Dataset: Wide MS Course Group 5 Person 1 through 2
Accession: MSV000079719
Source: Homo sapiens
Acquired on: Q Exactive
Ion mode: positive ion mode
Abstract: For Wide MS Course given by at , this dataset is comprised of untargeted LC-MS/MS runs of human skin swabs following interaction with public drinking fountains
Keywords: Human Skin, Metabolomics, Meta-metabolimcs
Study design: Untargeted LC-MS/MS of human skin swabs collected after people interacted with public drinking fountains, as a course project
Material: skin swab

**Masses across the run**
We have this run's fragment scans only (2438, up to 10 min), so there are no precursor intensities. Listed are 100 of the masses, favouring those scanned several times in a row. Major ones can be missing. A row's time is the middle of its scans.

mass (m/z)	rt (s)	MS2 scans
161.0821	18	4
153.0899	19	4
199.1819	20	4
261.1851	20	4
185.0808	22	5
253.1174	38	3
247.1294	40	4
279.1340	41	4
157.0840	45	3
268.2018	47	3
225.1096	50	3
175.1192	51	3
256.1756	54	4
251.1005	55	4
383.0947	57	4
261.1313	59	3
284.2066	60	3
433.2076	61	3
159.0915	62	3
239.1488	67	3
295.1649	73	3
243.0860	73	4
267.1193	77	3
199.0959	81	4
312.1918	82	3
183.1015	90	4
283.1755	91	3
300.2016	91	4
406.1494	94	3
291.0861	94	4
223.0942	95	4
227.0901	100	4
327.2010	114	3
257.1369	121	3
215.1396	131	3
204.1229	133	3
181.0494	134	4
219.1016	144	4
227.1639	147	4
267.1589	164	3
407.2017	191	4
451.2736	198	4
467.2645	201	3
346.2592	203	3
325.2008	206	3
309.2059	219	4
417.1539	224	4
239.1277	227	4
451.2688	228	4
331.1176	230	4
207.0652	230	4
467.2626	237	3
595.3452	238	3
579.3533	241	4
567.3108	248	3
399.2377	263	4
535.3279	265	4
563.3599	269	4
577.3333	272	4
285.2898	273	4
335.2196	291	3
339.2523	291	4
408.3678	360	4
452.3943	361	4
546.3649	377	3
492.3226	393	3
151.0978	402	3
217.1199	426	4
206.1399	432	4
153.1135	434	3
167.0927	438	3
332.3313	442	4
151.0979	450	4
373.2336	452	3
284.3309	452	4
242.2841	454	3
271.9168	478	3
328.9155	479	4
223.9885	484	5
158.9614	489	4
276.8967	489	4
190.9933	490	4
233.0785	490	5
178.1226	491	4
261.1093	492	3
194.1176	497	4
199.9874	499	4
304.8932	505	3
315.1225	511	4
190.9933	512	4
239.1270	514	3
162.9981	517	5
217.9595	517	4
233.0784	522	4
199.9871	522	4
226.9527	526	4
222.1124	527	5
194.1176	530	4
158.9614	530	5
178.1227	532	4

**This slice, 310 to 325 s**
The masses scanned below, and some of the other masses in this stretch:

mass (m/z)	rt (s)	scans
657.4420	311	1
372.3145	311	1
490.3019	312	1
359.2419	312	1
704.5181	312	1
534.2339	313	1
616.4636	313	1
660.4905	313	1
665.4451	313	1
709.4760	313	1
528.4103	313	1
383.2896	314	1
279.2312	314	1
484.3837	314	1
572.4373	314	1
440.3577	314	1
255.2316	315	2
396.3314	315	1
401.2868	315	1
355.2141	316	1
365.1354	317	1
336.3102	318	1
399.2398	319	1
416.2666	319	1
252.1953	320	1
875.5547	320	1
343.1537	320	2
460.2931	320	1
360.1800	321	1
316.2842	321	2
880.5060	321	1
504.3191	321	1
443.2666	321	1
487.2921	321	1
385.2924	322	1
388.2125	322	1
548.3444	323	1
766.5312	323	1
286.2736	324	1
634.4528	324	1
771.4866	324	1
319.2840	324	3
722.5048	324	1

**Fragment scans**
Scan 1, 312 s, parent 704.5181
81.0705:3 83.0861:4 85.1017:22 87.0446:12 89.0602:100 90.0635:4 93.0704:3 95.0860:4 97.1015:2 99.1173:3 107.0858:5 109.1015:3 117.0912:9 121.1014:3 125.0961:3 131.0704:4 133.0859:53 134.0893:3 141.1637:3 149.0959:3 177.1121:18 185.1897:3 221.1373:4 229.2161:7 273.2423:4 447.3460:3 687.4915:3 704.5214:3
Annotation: Likely formula C34H70O13 ([M+NH4]+, ion C34H74NO13+). A better scan would help confirm this.
Possible structures for C34H70O13 [M+NH4]+ (probability): CCCCCCCCCCOCCOCCOCCOCCOCCOCCOCCOCCOCCOCCOCCOCCO 0.43; something else 0.57
Peak formulas, by exact mass: m/z 704.5214 C34H74NO13+ (precursor); m/z 273.2423 C16H33O3+; m/z 229.2161 C14H29O2+; m/z 177.1121 C8H17O4+; m/z 133.0859 C6H13O3+; m/z 117.0912 C6H13O2+; m/z 107.0858 C8H11+; m/z 89.0602 C4H9O2+; m/z 87.0446 C4H7O2+; m/z 85.1017 C6H13+; m/z 83.0861 C6H11+

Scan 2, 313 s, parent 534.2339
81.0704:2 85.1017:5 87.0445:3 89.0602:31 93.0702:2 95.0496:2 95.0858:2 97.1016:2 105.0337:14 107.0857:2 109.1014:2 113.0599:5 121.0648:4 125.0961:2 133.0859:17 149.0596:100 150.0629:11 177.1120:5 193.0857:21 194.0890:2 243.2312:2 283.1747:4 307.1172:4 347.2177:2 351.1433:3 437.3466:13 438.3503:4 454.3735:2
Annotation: Tentative composition C27H36NO10+.
Possible structures for C27H32O10 [M+NH4]+ (probability): O=C(CCCC(=O)OCCOCCOC(=O)c1ccccc1)OCCOCCOC(=O)c1ccccc1 (in silico) 0.14; something else 0.86
Peak formulas, by exact mass: m/z 193.0857 C11H13O3+; m/z 177.1120 C8H17O4+; m/z 149.0596 C9H9O2+; m/z 133.0859 C6H13O3+; m/z 121.0648 C8H9O+; m/z 113.0599 C6H9O2+; m/z 105.0337 C7H5O+; m/z 89.0602 C4H9O2+; m/z 85.1017 C6H13+

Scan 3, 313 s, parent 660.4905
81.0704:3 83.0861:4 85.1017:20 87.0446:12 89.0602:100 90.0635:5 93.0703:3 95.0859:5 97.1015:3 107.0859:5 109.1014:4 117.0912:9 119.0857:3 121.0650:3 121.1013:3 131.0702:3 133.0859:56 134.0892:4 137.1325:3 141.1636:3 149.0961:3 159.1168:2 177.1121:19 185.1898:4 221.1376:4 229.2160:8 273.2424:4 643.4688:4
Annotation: [M+NH4]+ of C32H66O12; a weak lead is CCCCCCCCCCOCCOCCOCCOCCOCCOCCOCCOCCOCCOCCOCCO or something close to it.
Peak formulas, by exact mass: m/z 273.2424 C16H33O3+; m/z 229.2160 C14H29O2+; m/z 177.1121 C8H17O4+; m/z 133.0859 C6H13O3+; m/z 117.0912 C6H13O2+; m/z 107.0859 C8H11+; m/z 95.0859 C7H11+; m/z 89.0602 C4H9O2+; m/z 87.0446 C4H7O2+; m/z 85.1017 C6H13+; m/z 83.0861 C6H11+

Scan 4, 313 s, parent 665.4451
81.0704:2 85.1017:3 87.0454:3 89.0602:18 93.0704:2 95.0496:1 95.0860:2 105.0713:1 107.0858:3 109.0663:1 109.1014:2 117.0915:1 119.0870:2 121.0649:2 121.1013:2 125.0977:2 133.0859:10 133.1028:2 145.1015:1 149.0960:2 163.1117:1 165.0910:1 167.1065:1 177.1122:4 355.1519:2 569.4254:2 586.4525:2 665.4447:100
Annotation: Elutes with scan 3, and together they fit one molecule, C32H66O12, as [M+NH4]+ there and [M+Na]+ here. [M+Na]+ of C32H66O12; a weak lead is CCCCCCCCCCOCCOCCOCCOCCOCCOCCOCCOCCOCCOCCOCCO or something close to it. Another ion of the same compound would help confirm this.
Peak formulas, by exact mass: m/z 665.4447 C32H66NaO12+ (precursor); m/z 569.4254 C29H61O10+ loss of C3H5NaO2; m/z 177.1122 C8H17O4+; m/z 167.1065 C10H15O2+; m/z 165.0910 C10H13O2+; m/z 163.1117 C11H15O+; m/z 149.0960 C10H13O+; m/z 145.1015 C11H13+; m/z 133.0859 C6H13O3+; m/z 121.1013 C9H13+; m/z 121.0649 C8H9O+; m/z 117.0915 C6H13O2+; m/z 109.1014 C8H13+; m/z 107.0858 C8H11+; m/z 95.0860 C7H11+; m/z 95.0496 C6H7O+; m/z 93.0704 C7H9+; m/z 89.0602 C4H9O2+; m/z 85.1017 C6H13+; m/z 81.0704 C6H9+

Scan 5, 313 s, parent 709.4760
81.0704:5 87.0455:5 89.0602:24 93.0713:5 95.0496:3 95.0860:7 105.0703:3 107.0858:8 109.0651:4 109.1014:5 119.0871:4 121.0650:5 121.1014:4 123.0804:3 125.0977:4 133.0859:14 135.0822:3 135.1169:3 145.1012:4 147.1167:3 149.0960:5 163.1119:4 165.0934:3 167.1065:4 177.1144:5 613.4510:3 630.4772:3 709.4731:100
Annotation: Appears at about the same time as scan 1, and the two masses fit one molecule, C34H70O13, as [M+NH4]+ there and [M+Na]+ here. Going by this scan only: By mass alone: 147.1167 C11H15+, 145.1012 C11H13+, 135.1169 C10H15+, 121.1014 C9H13+, 121.0650 C8H9O+, 109.1014 C8H13+, 109.0651 C7H9O+, 107.0858 C8H11+, 105.0703 C8H9+, 95.0860 C7H11+, 95.0496 C6H7O+, 89.0602 C4H9O2+, 81.0704 C6H9+. Commonly read as 89.0602 (polyethylene glycol unit), though other structures fit. Formula: undetermined. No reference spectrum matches.

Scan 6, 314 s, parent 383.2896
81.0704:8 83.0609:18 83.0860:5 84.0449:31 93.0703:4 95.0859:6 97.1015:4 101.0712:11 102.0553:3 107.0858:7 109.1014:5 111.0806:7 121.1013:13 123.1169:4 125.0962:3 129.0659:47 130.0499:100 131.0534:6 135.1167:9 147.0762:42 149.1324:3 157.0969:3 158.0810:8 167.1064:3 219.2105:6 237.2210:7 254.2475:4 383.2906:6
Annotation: Tentatively the lipid FA 16:1 amide of glutamine (C21H38N2O4, [M+H]+).
Peak formulas, by exact mass: m/z 383.2906 C21H39N2O4+ (precursor); m/z 254.2475 C16H32NO+ loss of C5H7NO3; m/z 237.2210 C16H29O+ loss of C5H10N2O3; m/z 219.2105 C16H27+ loss of C5H12N2O4; m/z 158.0810 C7H12NO3+; m/z 147.0762 C5H11N2O3+; m/z 135.1167 C10H15+; m/z 130.0499 C5H8NO3+; m/z 129.0659 C5H9N2O2+; m/z 121.1013 C9H13+; m/z 111.0806 C7H11O+; m/z 109.1014 C8H13+; m/z 107.0858 C8H11+; m/z 101.0712 C4H9N2O+; m/z 95.0859 C7H11+; m/z 84.0449 C4H6NO+; m/z 83.0860 C6H11+; m/z 83.0609 C4H7N2+; m/z 81.0704 C6H9+

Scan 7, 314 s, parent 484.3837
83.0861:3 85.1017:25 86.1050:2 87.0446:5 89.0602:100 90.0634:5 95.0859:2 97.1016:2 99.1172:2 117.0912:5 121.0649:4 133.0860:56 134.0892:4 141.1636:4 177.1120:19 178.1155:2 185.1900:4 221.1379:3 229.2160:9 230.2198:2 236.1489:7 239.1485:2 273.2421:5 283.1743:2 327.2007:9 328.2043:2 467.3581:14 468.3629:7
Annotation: [M+NH4]+ of C24H50O8; a weak lead is CCCCCCCCCCOCCOCCOCCOCCOCCOCCOCCO or something close to it. Likely class: Organooxygen compounds.
Peak formulas, by exact mass: m/z 467.3581 C24H51O8+ loss of NH3; m/z 327.2007 C14H31O8+ loss of C10H23N; m/z 236.1489 C10H22NO5+; m/z 229.2160 C14H29O2+; m/z 185.1900 C12H25O+; m/z 177.1120 C8H17O4+; m/z 133.0860 C6H13O3+; m/z 117.0912 C6H13O2+; m/z 89.0602 C4H9O2+; m/z 87.0446 C4H7O2+; m/z 85.1017 C6H13+

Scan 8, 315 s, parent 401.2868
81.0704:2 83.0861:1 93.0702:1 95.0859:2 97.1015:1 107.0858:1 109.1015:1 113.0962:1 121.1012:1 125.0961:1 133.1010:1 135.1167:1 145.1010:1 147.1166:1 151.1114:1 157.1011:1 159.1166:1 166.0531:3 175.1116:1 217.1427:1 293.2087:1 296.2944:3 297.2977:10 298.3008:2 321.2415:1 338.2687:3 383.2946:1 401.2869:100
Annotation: By mass alone: 159.1166 C12H15+, 157.1011 C12H13+, 147.1166 C11H15+, 145.1010 C11H13+, 135.1167 C10H15+, 133.1010 C10H13+, 121.1012 C9H13+, 109.1015 C8H13+, 107.0858 C8H11+, 97.1015 C7H13+, 95.0859 C7H11+, 93.0702 C7H9+, 83.0861 C6H11+, 81.0704 C6H9+. Formula: undetermined. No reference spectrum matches.

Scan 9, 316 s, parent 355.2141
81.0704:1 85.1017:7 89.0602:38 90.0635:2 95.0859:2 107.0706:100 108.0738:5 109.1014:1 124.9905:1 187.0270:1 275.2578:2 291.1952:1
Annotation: Likely 2-(2-dodecoxyethoxy)ethyl hydrogen sulfate, CCCCCCCCCCCCOCCOCCOS(=O)(=O)O or a close isomer (C16H34O6S, [M+H]+).
Peak formulas, by exact mass: m/z 107.0706 C4H11O3+; m/z 89.0602 C4H9O2+; m/z 85.1017 C6H13+

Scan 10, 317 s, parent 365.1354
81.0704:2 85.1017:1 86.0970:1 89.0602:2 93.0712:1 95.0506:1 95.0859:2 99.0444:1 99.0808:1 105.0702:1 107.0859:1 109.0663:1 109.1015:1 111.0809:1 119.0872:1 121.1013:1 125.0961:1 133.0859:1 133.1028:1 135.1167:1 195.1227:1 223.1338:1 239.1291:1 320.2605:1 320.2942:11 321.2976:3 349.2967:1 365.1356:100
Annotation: By mass alone: 135.1167 C10H15+, 121.1013 C9H13+, 111.0809 C7H11O+, 109.1015 C8H13+, 107.0859 C8H11+, 105.0702 C8H9+, 99.0808 C6H11O+, 99.0444 C5H7O2+, 95.0859 C7H11+, 89.0602 C4H9O2+, 86.0970 C5H12N+, 85.1017 C6H13+, 81.0704 C6H9+. Commonly read as 89.0602 (polyethylene glycol unit), though other structures fit. Formula: undetermined. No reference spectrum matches.

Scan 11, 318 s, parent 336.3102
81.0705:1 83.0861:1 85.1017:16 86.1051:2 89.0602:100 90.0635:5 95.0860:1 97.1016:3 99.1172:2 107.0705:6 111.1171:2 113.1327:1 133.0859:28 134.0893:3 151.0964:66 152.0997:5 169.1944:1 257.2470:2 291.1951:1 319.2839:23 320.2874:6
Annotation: Likely Triethylene Glycol Monododecyl Ether, CCCCCCCCCCCCOCCOCCOCCO or a close isomer (C18H38O4, [M+NH4]+).
Peak formulas, by exact mass: m/z 319.2839 C18H39O4+ loss of NH3; m/z 151.0964 C6H15O4+ loss of C12H27N; m/z 107.0705 C4H11O3+; m/z 85.1017 C6H13+

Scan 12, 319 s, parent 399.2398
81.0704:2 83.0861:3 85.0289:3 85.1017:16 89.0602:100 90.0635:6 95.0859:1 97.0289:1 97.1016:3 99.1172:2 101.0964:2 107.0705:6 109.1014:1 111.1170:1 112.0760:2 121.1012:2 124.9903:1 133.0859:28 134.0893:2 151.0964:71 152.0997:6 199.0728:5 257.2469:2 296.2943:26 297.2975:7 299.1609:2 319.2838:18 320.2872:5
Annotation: [M+H]+ of C18H38O7S; a weak lead is 2-[2-(2-dodecoxyethoxy)ethoxy]ethyl hydrogen sulfate, CCCCCCCCCCCCOCCOCCOCCOS(=O)(=O)O or something close to it.
Peak formulas, by exact mass: m/z 319.2838 C18H39O4+ loss of SO3; m/z 151.0964 C6H15O4+; m/z 133.0859 C6H13O3+; m/z 107.0705 C4H11O3+; m/z 89.0602 C4H9O2+; m/z 85.1017 C6H13+

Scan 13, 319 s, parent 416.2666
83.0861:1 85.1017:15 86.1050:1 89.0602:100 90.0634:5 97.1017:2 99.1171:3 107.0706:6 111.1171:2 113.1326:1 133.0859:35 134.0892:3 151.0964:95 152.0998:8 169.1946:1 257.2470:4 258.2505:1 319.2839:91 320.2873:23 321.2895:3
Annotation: Comes out with scan 12, and the two masses fit one molecule, C18H38O7S, as [M+H]+ there and [M+NH4]+ here. Likely 2-[2-(2-dodecoxyethoxy)ethoxy]ethyl hydrogen sulfate, CCCCCCCCCCCCOCCOCCOCCOS(=O)(=O)O or a close isomer (C18H38O7S, [M+NH4]+).
Peak formulas, by exact mass: m/z 319.2839 C18H39O4+ loss of H3NO3S; m/z 257.2470 C16H33O2+; m/z 151.0964 C6H15O4+; m/z 133.0859 C6H13O3+; m/z 107.0706 C4H11O3+; m/z 89.0602 C4H9O2+; m/z 85.1017 C6H13+

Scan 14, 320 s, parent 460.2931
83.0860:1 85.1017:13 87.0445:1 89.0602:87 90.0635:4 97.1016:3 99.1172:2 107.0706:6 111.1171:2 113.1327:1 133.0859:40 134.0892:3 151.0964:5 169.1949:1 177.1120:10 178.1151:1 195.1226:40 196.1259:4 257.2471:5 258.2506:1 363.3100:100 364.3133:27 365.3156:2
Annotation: Likely CCCCCCCCCCCCOCCOCCOCCOCCOS(=O)(=O)O or a close isomer (C20H42O8S, [M+NH4]+).
Peak formulas, by exact mass: m/z 363.3100 C20H43O5+ loss of H3NO3S; m/z 257.2471 C16H33O2+; m/z 195.1226 C8H19O5+; m/z 177.1120 C8H17O4+; m/z 151.0964 C6H15O4+; m/z 133.0859 C6H13O3+; m/z 107.0706 C4H11O3+; m/z 89.0602 C4H9O2+; m/z 85.1017 C6H13+

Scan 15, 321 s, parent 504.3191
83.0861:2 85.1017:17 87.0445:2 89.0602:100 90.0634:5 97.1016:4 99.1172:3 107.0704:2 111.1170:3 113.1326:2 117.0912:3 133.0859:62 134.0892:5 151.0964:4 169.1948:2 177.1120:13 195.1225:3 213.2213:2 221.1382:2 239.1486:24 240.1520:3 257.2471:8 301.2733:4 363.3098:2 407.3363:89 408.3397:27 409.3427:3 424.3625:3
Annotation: Likely C12-alkyl-5-ethoxy-sulfate, CCCCCCCCCCCCOCCOCCOCCOCCOCCOS(=O)(=O)O or a close isomer (C22H46O9S, [M+NH4]+).
Peak formulas, by exact mass: m/z 407.3363 C22H47O6+ loss of H3NO3S; m/z 257.2471 C16H33O2+; m/z 239.1486 C10H23O6+; m/z 177.1120 C8H17O4+; m/z 133.0859 C6H13O3+; m/z 89.0602 C4H9O2+; m/z 85.1017 C6H13+

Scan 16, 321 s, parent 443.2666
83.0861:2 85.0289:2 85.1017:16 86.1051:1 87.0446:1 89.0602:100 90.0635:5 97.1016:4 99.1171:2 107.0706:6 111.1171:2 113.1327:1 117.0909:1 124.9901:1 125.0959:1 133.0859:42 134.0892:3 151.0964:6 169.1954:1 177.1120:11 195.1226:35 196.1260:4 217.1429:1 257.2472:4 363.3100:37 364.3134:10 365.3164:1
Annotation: Comes out with scan 14, and together they fit one molecule, C20H42O8S, as [M+NH4]+ there and [M+H]+ here. Likely CCCCCCCCCCCCOCCOCCOCCOCCOS(=O)(=O)O or a close isomer (C20H42O8S, [M+H]+). Likely class: Organic sulfuric acids and derivatives.
Peak formulas, by exact mass: m/z 363.3100 C20H43O5+ loss of SO3; m/z 195.1226 C8H19O5+; m/z 177.1120 C8H17O4+; m/z 151.0964 C6H15O4+; m/z 133.0859 C6H13O3+; m/z 107.0706 C4H11O3+; m/z 89.0602 C4H9O2+; m/z 85.1017 C6H13+

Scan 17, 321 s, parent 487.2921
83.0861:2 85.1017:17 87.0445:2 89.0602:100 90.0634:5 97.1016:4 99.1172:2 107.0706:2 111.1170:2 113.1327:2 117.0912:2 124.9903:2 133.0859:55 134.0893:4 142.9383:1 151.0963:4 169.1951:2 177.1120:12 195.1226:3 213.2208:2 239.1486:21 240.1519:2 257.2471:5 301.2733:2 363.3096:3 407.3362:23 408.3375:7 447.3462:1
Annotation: Appears at about the same time as scan 15, and the two masses fit one molecule, C22H46O9S, as [M+NH4]+ there and [M+H]+ here. [M+H]+ of C22H46O9S; a weak lead is C12-alkyl-5-ethoxy-sulfate, CCCCCCCCCCCCOCCOCCOCCOCCOCCOS(=O)(=O)O or something close to it.
Peak formulas, by exact mass: m/z 407.3362 C22H47O6+ loss of SO3; m/z 257.2471 C16H33O2+; m/z 239.1486 C10H23O6+; m/z 177.1120 C8H17O4+; m/z 151.0963 C6H15O4+; m/z 133.0859 C6H13O3+; m/z 89.0602 C4H9O2+; m/z 85.1017 C6H13+

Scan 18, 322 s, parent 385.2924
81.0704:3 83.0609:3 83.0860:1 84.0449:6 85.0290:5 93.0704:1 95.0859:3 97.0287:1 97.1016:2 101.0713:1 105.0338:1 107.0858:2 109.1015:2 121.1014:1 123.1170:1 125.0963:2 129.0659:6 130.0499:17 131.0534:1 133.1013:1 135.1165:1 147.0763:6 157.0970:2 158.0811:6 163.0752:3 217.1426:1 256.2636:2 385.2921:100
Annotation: Ion formula C20H42NaO5+; adduct and structure open. Another ion of the same compound would help confirm this.

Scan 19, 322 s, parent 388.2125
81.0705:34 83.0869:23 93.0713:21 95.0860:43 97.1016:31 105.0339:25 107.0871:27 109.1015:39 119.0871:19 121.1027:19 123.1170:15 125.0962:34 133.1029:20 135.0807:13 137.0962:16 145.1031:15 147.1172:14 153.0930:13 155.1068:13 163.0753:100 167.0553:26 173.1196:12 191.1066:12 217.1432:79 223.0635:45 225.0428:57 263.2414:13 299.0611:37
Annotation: Likely formula C22H26O5 ([M+NH4]+, ion C22H30NO5+).
Peak formulas, by exact mass: m/z 217.1432 C11H21O4+ loss of C11H9NO; m/z 191.1066 C12H15O2+ loss of C10H15NO3; m/z 173.1196 C12H15N+•; m/z 163.0753 C10H11O2+; m/z 155.1068 C9H15O2+; m/z 147.1172 C11H15+; m/z 137.0962 C9H13O+; m/z 135.0807 C9H11O+; m/z 125.0962 C8H13O+; m/z 123.1170 C9H15+; m/z 109.1015 C8H13+; m/z 105.0339 C7H5O+; m/z 97.1016 C7H13+; m/z 95.0860 C7H11+; m/z 81.0705 C6H9+

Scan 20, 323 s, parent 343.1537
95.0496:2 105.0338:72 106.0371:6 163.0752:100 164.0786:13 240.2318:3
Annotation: Tentatively Di(propylene glycol) dibenzoate, CC(COCC(C)OC(=O)c1ccccc1)OC(=O)c1ccccc1 (C20H22O5, [M+H]+).
Possible structures for C20H22O5 [M+H]+ (probability): Di(propylene glycol) dibenzoate, CC(COCC(C)OC(=O)c1ccccc1)OC(=O)c1ccccc1 0.61; 2-(2-benzoyloxypropoxy)propyl benzoate, CC(COC(=O)c1ccccc1)OCC(C)OC(=O)c1ccccc1 0.11; 3-(3-benzoyloxypropoxy)propyl benzoate, O=C(OCCCOCCCOC(=O)c1ccccc1)c1ccccc1 0.10; 2-(1-benzoyloxypropan-2-yloxy)propyl benzoate, CC(COC(=O)c1ccccc1)OC(C)COC(=O)c1ccccc1 0.09; something else 0.09
Peak formulas, by exact mass: m/z 163.0752 C10H11O2+ loss of C10H12O3; m/z 105.0338 C7H5O+

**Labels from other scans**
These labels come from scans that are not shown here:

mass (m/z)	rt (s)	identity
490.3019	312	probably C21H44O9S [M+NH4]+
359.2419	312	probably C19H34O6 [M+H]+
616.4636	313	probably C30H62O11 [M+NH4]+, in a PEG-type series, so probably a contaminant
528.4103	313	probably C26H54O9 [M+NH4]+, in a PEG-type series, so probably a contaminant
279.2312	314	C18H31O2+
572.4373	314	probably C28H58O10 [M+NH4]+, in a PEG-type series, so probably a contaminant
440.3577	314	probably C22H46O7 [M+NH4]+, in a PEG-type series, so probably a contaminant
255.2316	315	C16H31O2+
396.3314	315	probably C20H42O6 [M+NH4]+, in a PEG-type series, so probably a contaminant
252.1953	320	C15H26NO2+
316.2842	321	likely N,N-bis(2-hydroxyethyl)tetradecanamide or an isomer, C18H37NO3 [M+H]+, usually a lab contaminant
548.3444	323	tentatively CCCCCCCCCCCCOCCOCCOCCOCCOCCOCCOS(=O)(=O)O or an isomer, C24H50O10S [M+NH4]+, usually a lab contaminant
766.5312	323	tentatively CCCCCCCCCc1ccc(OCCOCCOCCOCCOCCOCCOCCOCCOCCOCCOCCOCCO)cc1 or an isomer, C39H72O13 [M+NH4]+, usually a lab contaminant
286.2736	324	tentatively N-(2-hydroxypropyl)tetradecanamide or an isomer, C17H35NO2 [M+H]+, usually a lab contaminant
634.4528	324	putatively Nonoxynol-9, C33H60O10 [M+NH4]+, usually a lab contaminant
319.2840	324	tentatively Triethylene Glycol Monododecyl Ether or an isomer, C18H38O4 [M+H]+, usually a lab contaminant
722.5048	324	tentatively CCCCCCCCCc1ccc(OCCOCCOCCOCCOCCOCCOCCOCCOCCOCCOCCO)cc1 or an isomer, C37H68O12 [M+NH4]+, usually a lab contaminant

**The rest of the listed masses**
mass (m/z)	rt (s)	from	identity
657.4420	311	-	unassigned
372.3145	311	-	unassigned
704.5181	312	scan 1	probably C34H70O13 [M+NH4]+, in a PEG-type series, so probably a contaminant
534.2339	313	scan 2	tentatively C27H36NO10+
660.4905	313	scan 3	tentatively CCCCCCCCCCOCCOCCOCCOCCOCCOCCOCCOCCOCCOCCOCCO or an isomer, C32H66O12 [M+NH4]+, usually a lab contaminant
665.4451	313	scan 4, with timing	probably [M+Na]+ of the molecule that gives 660.4905 (tentatively CCCCCCCCCCOCCOCCOCCOCCOCCOCCOCCOCCOCCOCCOCCO or an isomer), usually a lab contaminant
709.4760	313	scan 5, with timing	probably [M+Na]+ of the molecule that gives 704.5181 (C34H70O13), in a PEG-type series, so probably a contaminant
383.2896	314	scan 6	tentatively FA 16:1 amide of glutamine, C21H38N2O4 [M+H]+
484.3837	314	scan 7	tentatively CCCCCCCCCCOCCOCCOCCOCCOCCOCCOCCO or an isomer, C24H50O8 [M+NH4]+, usually a lab contaminant
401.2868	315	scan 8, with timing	probably [M+Na]+ of the molecule that gives 396.3314 (C20H42O6), in a PEG-type series, so probably a contaminant
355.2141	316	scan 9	likely 2-(2-dodecoxyethoxy)ethyl hydrogen sulfate or an isomer, C16H34O6S [M+H]+, usually a lab contaminant
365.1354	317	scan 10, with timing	probably [M+Na]+ of the molecule that gives 343.1537 (tentatively Di(propylene glycol) dibenzoate), usually a lab contaminant
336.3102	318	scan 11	likely Triethylene Glycol Monododecyl Ether or an isomer, C18H38O4 [M+NH4]+, usually a lab contaminant
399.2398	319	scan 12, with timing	probably [M+H]+ of the molecule that gives 416.2666 (C18H38O7S), usually a lab contaminant
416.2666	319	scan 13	likely 2-[2-(2-dodecoxyethoxy)ethoxy]ethyl hydrogen sulfate or an isomer, C18H38O7S [M+NH4]+, usually a lab contaminant
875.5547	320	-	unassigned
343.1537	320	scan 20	tentatively Di(propylene glycol) dibenzoate, C20H22O5 [M+H]+, usually a lab contaminant
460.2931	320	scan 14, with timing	probably [M+NH4]+ of the molecule that gives 443.2666 (likely CCCCCCCCCCCCOCCOCCOCCOCCOS(=O)(=O)O or an isomer), usually a lab contaminant
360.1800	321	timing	probably [M+NH4]+ of the molecule that gives 343.1537 (tentatively Di(propylene glycol) dibenzoate), usually a lab contaminant
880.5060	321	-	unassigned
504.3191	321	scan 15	likely C12-alkyl-5-ethoxy-sulfate or an isomer, C22H46O9S [M+NH4]+, usually a lab contaminant
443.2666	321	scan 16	likely CCCCCCCCCCCCOCCOCCOCCOCCOS(=O)(=O)O or an isomer, C20H42O8S [M+H]+, usually a lab contaminant
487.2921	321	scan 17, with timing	probably [M+H]+ of the molecule that gives 504.3191 (likely C12-alkyl-5-ethoxy-sulfate or an isomer), usually a lab contaminant
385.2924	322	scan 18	probably C20H42NaO5+
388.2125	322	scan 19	probably C22H26O5 [M+NH4]+
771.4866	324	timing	probably [M+Na]+ of the molecule that gives 766.5312 (C39H72O13), usually a lab contaminant

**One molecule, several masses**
- At 312 s, 2 masses probably come from one molecule, C34H70O13, in a PEG-type series, so probably a contaminant: 704.5181 [M+NH4]+ and 709.4760 [M+Na]+.
- At 313 s, 2 masses probably come from one molecule, tentatively CCCCCCCCCCOCCOCCOCCOCCOCCOCCOCCOCCOCCOCCOCCO or an isomer (C32H66O12), usually a lab contaminant: 660.4905 [M+NH4]+ and 665.4451 [M+Na]+.
- At 315 s, 2 masses probably come from one molecule, C20H42O6, in a PEG-type series, so probably a contaminant: 396.3314 [M+NH4]+ and 401.2868 [M+Na]+.
- At 319 s, 2 masses probably come from one molecule, likely 2-[2-(2-dodecoxyethoxy)ethoxy]ethyl hydrogen sulfate or an isomer (C18H38O7S), usually a lab contaminant: 416.2666 [M+NH4]+ and 399.2398 [M+H]+.
- At 320 s, 3 masses probably come from one molecule, tentatively Di(propylene glycol) dibenzoate (C20H22O5), usually a lab contaminant: 343.1537 [M+H]+, 365.1354 [M+Na]+ and 360.1800 [M+NH4]+.
- At 321 s, 2 masses probably come from one molecule, likely C12-alkyl-5-ethoxy-sulfate or an isomer (C22H46O9S), usually a lab contaminant: 504.3191 [M+NH4]+ and 487.2921 [M+H]+.
- At 321 s, 2 masses probably come from one molecule, likely CCCCCCCCCCCCOCCOCCOCCOCCOS(=O)(=O)O or an isomer (C20H42O8S), usually a lab contaminant: 443.2666 [M+H]+ and 460.2931 [M+NH4]+.
- At 323 s, 2 masses probably come from one molecule, tentatively CCCCCCCCCc1ccc(OCCOCCOCCOCCOCCOCCOCCOCCOCCOCCOCCOCCO)cc1 or an isomer (C39H72O13), usually a lab contaminant: 766.5312 [M+NH4]+ and 771.4866 [M+Na]+.